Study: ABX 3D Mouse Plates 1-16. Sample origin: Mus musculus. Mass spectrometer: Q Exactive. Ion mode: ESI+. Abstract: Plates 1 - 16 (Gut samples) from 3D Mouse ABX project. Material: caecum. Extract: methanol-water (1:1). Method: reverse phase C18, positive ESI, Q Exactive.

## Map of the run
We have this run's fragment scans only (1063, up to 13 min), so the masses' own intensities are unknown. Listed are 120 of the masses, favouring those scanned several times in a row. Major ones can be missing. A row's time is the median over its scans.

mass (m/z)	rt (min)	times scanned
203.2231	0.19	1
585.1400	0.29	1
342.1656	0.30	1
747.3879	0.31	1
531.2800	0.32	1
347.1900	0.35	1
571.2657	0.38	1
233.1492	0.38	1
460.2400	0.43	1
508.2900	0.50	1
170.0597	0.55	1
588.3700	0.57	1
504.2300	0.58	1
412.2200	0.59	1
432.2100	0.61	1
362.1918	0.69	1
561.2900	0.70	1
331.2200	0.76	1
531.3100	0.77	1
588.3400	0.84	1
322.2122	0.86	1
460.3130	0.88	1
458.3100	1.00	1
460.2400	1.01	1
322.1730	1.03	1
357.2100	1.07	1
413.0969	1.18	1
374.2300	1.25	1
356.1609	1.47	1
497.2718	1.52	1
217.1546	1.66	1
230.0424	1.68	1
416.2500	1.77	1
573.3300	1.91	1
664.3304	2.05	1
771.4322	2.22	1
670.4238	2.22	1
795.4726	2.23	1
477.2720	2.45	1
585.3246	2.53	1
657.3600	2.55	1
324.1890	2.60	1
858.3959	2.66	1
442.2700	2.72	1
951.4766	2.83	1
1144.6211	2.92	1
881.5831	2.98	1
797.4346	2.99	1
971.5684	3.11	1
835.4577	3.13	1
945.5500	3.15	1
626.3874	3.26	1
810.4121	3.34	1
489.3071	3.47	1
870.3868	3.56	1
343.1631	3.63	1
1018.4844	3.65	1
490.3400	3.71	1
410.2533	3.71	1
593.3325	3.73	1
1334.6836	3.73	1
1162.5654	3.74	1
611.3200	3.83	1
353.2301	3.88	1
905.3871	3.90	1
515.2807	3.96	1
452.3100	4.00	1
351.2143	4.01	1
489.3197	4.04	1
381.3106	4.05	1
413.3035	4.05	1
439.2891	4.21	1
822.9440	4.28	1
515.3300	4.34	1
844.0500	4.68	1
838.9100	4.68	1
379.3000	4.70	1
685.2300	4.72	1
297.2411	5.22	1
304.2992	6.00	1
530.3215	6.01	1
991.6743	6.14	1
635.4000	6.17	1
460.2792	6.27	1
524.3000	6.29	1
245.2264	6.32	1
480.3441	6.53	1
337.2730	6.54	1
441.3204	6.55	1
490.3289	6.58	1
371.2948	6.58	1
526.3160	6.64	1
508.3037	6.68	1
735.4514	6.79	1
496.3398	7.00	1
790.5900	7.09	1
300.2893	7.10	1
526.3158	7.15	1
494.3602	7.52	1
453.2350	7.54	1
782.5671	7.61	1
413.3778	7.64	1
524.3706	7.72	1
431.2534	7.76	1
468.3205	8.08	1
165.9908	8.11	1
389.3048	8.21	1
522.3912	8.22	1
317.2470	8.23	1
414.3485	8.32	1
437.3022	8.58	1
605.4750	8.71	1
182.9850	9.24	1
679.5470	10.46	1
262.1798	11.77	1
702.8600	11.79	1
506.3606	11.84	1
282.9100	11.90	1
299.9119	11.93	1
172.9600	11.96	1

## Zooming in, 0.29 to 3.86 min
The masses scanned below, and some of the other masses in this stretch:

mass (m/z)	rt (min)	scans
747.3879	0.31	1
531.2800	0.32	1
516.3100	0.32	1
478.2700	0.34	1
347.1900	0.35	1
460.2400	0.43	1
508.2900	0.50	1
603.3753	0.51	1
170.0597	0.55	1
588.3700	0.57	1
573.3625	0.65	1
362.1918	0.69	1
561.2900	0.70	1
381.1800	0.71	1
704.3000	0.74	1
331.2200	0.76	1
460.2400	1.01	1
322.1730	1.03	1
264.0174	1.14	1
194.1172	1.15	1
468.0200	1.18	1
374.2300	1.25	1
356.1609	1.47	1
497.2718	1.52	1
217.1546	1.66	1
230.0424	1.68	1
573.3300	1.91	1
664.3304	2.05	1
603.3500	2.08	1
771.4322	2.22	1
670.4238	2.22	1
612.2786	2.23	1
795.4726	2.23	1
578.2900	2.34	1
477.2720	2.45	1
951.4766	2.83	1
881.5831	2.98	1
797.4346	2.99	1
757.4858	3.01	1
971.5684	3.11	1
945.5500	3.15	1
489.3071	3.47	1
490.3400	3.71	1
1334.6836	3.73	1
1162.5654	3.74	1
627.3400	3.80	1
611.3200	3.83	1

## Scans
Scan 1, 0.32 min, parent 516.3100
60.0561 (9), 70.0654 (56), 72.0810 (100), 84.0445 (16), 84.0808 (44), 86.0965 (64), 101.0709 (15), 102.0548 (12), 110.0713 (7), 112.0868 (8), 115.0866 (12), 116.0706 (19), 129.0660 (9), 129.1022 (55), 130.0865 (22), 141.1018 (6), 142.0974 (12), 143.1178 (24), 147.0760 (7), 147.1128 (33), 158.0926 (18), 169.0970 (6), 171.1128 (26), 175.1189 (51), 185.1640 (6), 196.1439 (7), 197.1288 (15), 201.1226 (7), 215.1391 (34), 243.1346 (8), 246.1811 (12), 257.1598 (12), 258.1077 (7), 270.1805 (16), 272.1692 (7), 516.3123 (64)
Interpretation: By mass alone: 171.1128 C8H15N2O2+, 158.0926 C6H12N3O2+, 147.1128 C6H15N2O2+, 147.0760 C5H11N2O3+, 143.1178 C7H15N2O+, 142.0974 C6H12N3O+, 130.0865 C6H12NO2+, 129.0660 C5H9N2O2+, 116.0706 C5H10NO2+, 115.0866 C5H11N2O+, 112.0868 C5H10N3+, 110.0713 C5H8N3+, 102.0548 C4H8NO2+, 101.0709 C4H9N2O+, 86.0965 C5H12N+, 84.0808 C5H10N+, 84.0445 C4H6NO+, 72.0810 C4H10N+, 70.0654 C4H8N+. Formula: undetermined. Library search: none.

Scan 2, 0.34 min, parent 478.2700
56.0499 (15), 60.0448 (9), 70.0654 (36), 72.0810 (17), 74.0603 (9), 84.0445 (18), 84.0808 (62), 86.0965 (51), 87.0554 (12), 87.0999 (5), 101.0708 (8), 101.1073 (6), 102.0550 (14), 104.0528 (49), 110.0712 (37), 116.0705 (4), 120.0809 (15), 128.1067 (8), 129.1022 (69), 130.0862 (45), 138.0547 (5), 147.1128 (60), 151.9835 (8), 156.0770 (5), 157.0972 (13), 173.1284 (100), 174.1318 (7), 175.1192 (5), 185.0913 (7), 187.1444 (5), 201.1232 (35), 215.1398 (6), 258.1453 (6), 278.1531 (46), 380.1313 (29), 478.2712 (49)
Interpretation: Likely formula C20H39N5O6S ([M+H]+, ion C20H40N5O6S+). Class: Polypeptides.
Annotated peaks: 478.2712 C20H40N5O6S+ (precursor); 278.1531 C11H24N3O3S+; 258.1453 C11H20N3O4+; 215.1398 C10H19N2O3+; 201.1232 C9H17N2O3+; 187.1444 C9H19N2O2+; 185.0913 C8H13N2O3+; 175.1192 C6H15N4O2+; 173.1284 C8H17N2O2+; 157.0972 C7H13N2O2+; 156.0770 C6H10N3O2+; 147.1128 C6H15N2O2+; 138.0547 C7H8NO2+; 130.0862 C6H12NO2+; 128.1067 C7H14NO+; 120.0809 C8H10N+; 116.0705 C5H10NO2+; 110.0712 C5H8N3+; 104.0528 C4H10NS+; 102.0550 C4H8NO2+; 101.1073 C5H13N2+; 101.0708 C4H9N2O+; 87.0554 C3H7N2O+; 86.0965 C5H12N+; 84.0808 C5H10N+; 84.0445 C4H6NO+; 74.0603 C3H8NO+; 72.0810 C4H10N+; 70.0654 C4H8N+; 60.0448 C2H6NO+; 56.0499 C3H6N+
Possible structures for C20H39N5O6S [M+H]+ (probability): CCC(C)C(NC(=O)C(N)CO)C(=O)NC(CCSC)C(=O)NC(CCCCN)C(=O)O (in silico), p=0.06; CSCCC(NC(=O)C(CC(C)C)NC(=O)C(N)CO)C(=O)NC(CCCCN)C(=O)O (in silico), p=0.04; something else, p=0.90

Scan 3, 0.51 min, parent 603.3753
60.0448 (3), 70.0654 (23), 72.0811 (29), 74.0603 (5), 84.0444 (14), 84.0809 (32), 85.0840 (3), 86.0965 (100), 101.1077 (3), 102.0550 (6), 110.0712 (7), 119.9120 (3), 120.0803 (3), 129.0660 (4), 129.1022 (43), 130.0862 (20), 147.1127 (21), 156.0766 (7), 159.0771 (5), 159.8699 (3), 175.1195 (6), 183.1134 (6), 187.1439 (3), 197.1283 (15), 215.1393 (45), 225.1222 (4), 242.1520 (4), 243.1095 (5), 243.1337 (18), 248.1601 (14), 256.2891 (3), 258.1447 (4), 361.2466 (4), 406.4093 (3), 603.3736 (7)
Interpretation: By mass alone: 156.0766 C6H10N3O2+, 147.1127 C6H15N2O2+, 130.0862 C6H12NO2+, 110.0712 C5H8N3+, 102.0550 C4H8NO2+, 86.0965 C5H12N+, 84.0809 C5H10N+, 84.0444 C4H6NO+, 74.0603 C3H8NO+, 72.0811 C4H10N+, 70.0654 C4H8N+. Tentative formulas, best first: C32H51N4O7+ 0.13. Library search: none.

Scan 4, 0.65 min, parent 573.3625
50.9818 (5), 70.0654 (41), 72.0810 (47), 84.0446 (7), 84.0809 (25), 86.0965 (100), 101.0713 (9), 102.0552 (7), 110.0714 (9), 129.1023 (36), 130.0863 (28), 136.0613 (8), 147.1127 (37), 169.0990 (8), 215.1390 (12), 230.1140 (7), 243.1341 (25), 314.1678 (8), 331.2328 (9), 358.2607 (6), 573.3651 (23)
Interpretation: By mass alone: 147.1127 C6H15N2O2+, 130.0863 C6H12NO2+, 110.0714 C5H8N3+, 102.0552 C4H8NO2+, 101.0713 C4H9N2O+, 86.0965 C5H12N+, 84.0809 C5H10N+, 84.0446 C4H6NO+, 72.0810 C4H10N+, 70.0654 C4H8N+. Formula: undetermined. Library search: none.

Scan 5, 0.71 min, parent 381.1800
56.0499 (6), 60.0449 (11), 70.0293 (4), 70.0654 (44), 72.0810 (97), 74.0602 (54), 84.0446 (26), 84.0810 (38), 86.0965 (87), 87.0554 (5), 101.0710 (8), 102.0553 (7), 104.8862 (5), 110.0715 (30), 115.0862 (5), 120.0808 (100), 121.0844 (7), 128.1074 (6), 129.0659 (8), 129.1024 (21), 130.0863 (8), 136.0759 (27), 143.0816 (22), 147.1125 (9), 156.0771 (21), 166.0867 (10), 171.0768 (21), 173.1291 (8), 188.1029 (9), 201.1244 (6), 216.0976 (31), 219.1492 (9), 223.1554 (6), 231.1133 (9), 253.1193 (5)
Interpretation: Composition C14H29N4O6S+; not identified further. Another ion of the same compound would help confirm this.
Annotated peaks: 253.1193 C12H17N2O4+; 231.1133 C13H15N2O2+; 223.1554 C11H19N4O+; 219.1492 C13H19N2O+; 216.0976 C8H14N3O4+; 188.1029 C7H14N3O3+; 173.1291 C8H17N2O2+; 171.0768 C7H11N2O3+; 166.0867 C9H12NO2+; 156.0771 C6H10N3O2+; 147.1125 C6H15N2O2+; 143.0816 C6H11N2O2+; 136.0759 C8H10NO+; 130.0863 C6H12NO2+; 129.0659 C5H9N2O2+; 128.1074 C7H14NO+; 120.0808 C8H10N+; 115.0862 C5H11N2O+; 110.0715 C5H8N3+; 102.0553 C4H8NO2+; 101.0710 C4H9N2O+; 87.0554 C3H7N2O+; 86.0965 C5H12N+; 84.0810 C5H10N+; 84.0446 C4H6NO+; 74.0602 C3H8NO+; 72.0810 C4H10N+; 70.0654 C4H8N+; 70.0293 C3H4NO+; 60.0449 C2H6NO+; 56.0499 C3H6N+

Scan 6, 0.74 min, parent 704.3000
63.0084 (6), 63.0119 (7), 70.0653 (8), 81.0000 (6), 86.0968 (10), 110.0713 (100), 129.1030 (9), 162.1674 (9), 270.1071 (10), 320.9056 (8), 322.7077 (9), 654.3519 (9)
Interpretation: By mass alone: 110.0713 C5H8N3+, 86.0968 C5H12N+, 70.0653 C4H8N+. Formula: undetermined. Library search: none.

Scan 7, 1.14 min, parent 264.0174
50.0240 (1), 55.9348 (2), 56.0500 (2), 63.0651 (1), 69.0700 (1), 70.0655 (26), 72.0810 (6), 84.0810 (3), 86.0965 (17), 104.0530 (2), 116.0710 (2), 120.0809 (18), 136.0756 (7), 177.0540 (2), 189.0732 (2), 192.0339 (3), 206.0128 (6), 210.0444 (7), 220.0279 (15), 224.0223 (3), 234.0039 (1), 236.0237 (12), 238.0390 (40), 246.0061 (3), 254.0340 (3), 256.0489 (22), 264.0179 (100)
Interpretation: Mass differences fit CO to 236.0237, CO2 to 220.0279. By mass alone: 70.0655 C4H8N+. Formula: undetermined. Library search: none.

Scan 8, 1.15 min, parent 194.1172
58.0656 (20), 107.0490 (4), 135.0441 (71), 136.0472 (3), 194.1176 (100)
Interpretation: Tentatively (4-carboxyphenyl)methyl-trimethylazanium, C[N+](C)(C)Cc1ccc(C(=O)O)cc1 (C11H16NO2, [M]+).
Annotated peaks: 194.1176 C11H16NO2+ (precursor); 135.0441 C8H7O2+; 107.0490 C7H7O+; 58.0656 C3H8N+
Possible structures for C11H16NO2 [M]+ (probability): (4-carboxyphenyl)methyl-trimethylazanium, C[N+](C)(C)Cc1ccc(C(=O)O)cc1, p=0.58; (3-carboxyphenyl)methyl-trimethylazanium, C[N+](C)(C)Cc1cccc(C(=O)O)c1, p=0.06; something else, p=0.36

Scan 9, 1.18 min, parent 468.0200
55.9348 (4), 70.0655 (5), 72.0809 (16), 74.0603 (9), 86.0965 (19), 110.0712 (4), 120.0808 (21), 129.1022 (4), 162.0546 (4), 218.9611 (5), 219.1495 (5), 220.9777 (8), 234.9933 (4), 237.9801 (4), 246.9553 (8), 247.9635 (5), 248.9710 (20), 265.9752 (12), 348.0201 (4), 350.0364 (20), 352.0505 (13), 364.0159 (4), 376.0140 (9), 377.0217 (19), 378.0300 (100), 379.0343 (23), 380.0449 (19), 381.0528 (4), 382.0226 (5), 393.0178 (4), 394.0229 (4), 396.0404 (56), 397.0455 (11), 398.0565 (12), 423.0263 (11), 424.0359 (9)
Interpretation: By mass alone: 120.0808 C8H10N+, 86.0965 C5H12N+, 74.0603 C3H8NO+, 72.0809 C4H10N+, 70.0655 C4H8N+. Formula: undetermined. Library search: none.

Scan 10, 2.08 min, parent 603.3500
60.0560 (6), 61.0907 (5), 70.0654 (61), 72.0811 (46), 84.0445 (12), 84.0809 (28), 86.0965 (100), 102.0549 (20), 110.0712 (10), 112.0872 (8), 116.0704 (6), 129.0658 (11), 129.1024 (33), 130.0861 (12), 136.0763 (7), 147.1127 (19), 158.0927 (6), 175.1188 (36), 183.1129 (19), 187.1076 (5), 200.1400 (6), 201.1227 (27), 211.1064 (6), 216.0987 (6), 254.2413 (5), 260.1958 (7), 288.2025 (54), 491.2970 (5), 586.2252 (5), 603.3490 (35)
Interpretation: By mass alone: 158.0927 C6H12N3O2+, 147.1127 C6H15N2O2+, 136.0763 C8H10NO+, 130.0861 C6H12NO2+, 129.0658 C5H9N2O2+, 116.0704 C5H10NO2+, 110.0712 C5H8N3+, 102.0549 C4H8NO2+, 86.0965 C5H12N+, 84.0809 C5H10N+, 84.0445 C4H6NO+, 72.0811 C4H10N+, 70.0654 C4H8N+. Formula: undetermined. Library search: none.

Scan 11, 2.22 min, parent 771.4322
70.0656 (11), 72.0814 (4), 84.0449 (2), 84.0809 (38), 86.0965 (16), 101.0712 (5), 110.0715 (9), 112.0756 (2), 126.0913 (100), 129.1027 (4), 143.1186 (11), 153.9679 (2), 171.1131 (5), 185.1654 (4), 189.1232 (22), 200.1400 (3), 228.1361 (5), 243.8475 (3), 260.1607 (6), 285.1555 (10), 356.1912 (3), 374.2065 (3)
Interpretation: By mass alone: 171.1131 C8H15N2O2+, 143.1186 C7H15N2O+, 126.0913 C7H12NO+, 110.0715 C5H8N3+, 101.0712 C4H9N2O+, 86.0965 C5H12N+, 84.0809 C5H10N+, 70.0656 C4H8N+. Formula: undetermined. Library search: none.

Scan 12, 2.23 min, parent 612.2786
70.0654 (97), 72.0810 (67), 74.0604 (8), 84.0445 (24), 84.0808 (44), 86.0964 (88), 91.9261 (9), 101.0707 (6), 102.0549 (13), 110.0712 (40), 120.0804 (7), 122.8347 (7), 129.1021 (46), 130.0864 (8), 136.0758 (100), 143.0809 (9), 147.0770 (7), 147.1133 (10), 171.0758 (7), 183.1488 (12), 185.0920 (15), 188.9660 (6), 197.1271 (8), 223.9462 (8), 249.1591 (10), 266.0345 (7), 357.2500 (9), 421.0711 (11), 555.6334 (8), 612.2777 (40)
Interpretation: By mass alone: 171.0758 C7H11N2O3+, 147.1133 C6H15N2O2+, 143.0809 C6H11N2O2+, 136.0758 C8H10NO+, 130.0864 C6H12NO2+, 120.0804 C8H10N+, 110.0712 C5H8N3+, 102.0549 C4H8NO2+, 101.0707 C4H9N2O+, 86.0964 C5H12N+, 84.0808 C5H10N+, 84.0445 C4H6NO+, 74.0604 C3H8NO+, 72.0810 C4H10N+, 70.0654 C4H8N+. Formula: undetermined. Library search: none.

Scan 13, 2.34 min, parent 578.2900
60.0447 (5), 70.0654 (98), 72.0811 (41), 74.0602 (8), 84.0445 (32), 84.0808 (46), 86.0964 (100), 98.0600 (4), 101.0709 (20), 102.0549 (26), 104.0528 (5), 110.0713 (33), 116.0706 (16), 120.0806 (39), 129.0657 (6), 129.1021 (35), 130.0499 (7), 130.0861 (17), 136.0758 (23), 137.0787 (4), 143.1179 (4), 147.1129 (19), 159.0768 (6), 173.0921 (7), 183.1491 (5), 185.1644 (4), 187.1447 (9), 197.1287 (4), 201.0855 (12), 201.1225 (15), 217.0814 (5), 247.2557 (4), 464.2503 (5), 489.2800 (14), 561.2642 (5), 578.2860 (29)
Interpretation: Likely formula C24H41N7O8 ([M+Na]+, ion C24H41N7NaO8+). Class: Polypeptides. Another ion of the same compound would help confirm this.
Annotated peaks: 578.2860 C24H41N7NaO8+ (precursor); 561.2642 C24H38N6NaO8+; 464.2503 C22H34N5O6+; 201.1225 C9H17N2O3+; 197.1287 C10H17N2O2+; 187.1447 C9H19N2O2+; 185.1644 C10H21N2O+; 183.1491 C10H19N2O+; 173.0921 C7H13N2O3+; 159.0768 C6H11N2O3+; 147.1129 C6H15N2O2+; 143.1179 C7H15N2O+; 136.0758 C8H10NO+; 130.0861 C6H12NO2+; 130.0499 C5H8NO3+; 129.0657 C5H9N2O2+; 120.0806 C8H10N+; 116.0706 C5H10NO2+; 110.0713 C5H8N3+; 102.0549 C4H8NO2+; 101.0709 C4H9N2O+; 86.0964 C5H12N+; 84.0808 C5H10N+; 84.0445 C4H6NO+; 74.0602 C3H8NO+; 72.0811 C4H10N+; 70.0654 C4H8N+; 60.0447 C2H6NO+

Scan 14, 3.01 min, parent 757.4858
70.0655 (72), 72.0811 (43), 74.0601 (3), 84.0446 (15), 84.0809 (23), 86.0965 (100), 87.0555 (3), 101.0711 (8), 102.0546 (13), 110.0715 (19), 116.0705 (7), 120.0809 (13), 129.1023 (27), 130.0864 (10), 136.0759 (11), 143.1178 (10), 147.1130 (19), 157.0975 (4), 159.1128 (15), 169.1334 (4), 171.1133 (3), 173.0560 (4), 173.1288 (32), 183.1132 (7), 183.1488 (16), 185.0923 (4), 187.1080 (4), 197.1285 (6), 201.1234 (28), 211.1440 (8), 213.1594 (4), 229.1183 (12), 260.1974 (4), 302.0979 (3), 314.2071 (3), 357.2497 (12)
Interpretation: By mass alone: 173.1288 C8H17N2O2+, 159.1128 C7H15N2O2+, 147.1130 C6H15N2O2+, 143.1178 C7H15N2O+, 136.0759 C8H10NO+, 130.0864 C6H12NO2+, 120.0809 C8H10N+, 116.0705 C5H10NO2+, 110.0715 C5H8N3+, 102.0546 C4H8NO2+, 101.0711 C4H9N2O+, 86.0965 C5H12N+, 84.0809 C5H10N+, 84.0446 C4H6NO+, 72.0811 C4H10N+, 70.0655 C4H8N+. Formula: undetermined. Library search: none.

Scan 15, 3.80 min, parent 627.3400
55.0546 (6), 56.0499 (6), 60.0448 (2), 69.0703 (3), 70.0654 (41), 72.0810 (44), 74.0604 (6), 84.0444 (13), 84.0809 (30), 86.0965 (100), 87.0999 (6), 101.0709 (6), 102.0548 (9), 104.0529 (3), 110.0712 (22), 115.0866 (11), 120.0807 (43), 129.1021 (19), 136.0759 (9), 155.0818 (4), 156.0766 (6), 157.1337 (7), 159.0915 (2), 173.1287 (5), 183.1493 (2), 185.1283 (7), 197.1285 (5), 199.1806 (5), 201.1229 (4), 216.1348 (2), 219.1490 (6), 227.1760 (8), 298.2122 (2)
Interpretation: By mass alone: 157.1337 C8H17N2O+, 156.0766 C6H10N3O2+, 136.0759 C8H10NO+, 120.0807 C8H10N+, 115.0866 C5H11N2O+, 110.0712 C5H8N3+, 102.0548 C4H8NO2+, 101.0709 C4H9N2O+, 86.0965 C5H12N+, 84.0809 C5H10N+, 84.0444 C4H6NO+, 74.0604 C3H8NO+, 72.0810 C4H10N+, 70.0654 C4H8N+, 56.0499 C3H6N+, 55.0546 C4H7+. Formula: undetermined. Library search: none.

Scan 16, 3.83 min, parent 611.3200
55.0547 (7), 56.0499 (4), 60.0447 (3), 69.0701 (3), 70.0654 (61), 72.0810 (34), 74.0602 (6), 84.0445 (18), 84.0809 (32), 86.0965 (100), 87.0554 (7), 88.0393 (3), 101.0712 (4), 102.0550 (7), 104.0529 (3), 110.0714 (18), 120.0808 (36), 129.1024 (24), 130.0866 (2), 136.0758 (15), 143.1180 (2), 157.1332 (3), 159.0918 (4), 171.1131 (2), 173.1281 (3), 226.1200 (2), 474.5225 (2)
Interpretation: By mass alone: 136.0758 C8H10NO+, 120.0808 C8H10N+, 110.0714 C5H8N3+, 102.0550 C4H8NO2+, 87.0554 C3H7N2O+, 86.0965 C5H12N+, 84.0809 C5H10N+, 84.0445 C4H6NO+, 74.0602 C3H8NO+, 72.0810 C4H10N+, 70.0654 C4H8N+, 55.0547 C4H7+. Formula: undetermined. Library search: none.

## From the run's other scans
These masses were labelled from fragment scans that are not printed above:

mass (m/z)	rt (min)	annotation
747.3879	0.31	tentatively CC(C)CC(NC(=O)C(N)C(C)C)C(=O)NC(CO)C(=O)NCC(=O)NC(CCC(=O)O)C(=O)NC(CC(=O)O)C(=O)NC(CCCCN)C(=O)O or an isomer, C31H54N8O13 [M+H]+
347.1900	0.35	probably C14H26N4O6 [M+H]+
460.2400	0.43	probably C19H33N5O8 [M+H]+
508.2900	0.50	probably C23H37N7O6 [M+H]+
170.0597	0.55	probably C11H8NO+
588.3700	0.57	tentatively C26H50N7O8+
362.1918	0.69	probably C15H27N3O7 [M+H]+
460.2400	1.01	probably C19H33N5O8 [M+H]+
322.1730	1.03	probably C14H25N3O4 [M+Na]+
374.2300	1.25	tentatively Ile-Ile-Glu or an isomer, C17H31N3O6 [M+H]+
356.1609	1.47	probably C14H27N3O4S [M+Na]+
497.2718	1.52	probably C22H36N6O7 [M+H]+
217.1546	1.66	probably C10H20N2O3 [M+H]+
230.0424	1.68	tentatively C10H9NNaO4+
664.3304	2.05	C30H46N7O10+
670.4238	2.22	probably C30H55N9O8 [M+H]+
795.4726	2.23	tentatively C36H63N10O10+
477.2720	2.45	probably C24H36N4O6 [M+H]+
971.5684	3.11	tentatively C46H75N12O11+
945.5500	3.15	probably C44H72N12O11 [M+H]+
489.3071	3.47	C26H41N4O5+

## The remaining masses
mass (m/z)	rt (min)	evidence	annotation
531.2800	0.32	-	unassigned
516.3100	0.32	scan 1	unassigned
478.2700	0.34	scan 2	probably C20H39N5O6S [M+H]+
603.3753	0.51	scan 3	unassigned
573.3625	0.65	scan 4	unassigned
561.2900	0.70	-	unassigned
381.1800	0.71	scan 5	probably C14H29N4O6S+
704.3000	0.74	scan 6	unassigned
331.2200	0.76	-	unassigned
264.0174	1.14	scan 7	unassigned
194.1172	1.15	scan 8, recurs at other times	tentatively (4-carboxyphenyl)methyl-trimethylazanium, C11H16NO2 [M]+, usually a lab contaminant (perhaps background, or a peak's tail)
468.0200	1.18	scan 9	unassigned
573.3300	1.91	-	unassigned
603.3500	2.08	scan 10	unassigned
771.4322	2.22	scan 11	unassigned
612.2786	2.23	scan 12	unassigned
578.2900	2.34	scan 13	probably C24H41N7O8 [M+Na]+
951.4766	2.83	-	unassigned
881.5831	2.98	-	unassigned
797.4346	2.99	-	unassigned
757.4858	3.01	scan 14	unassigned
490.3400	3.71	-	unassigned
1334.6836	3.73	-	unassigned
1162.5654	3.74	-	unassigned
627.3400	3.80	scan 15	unassigned
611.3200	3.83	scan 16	unassigned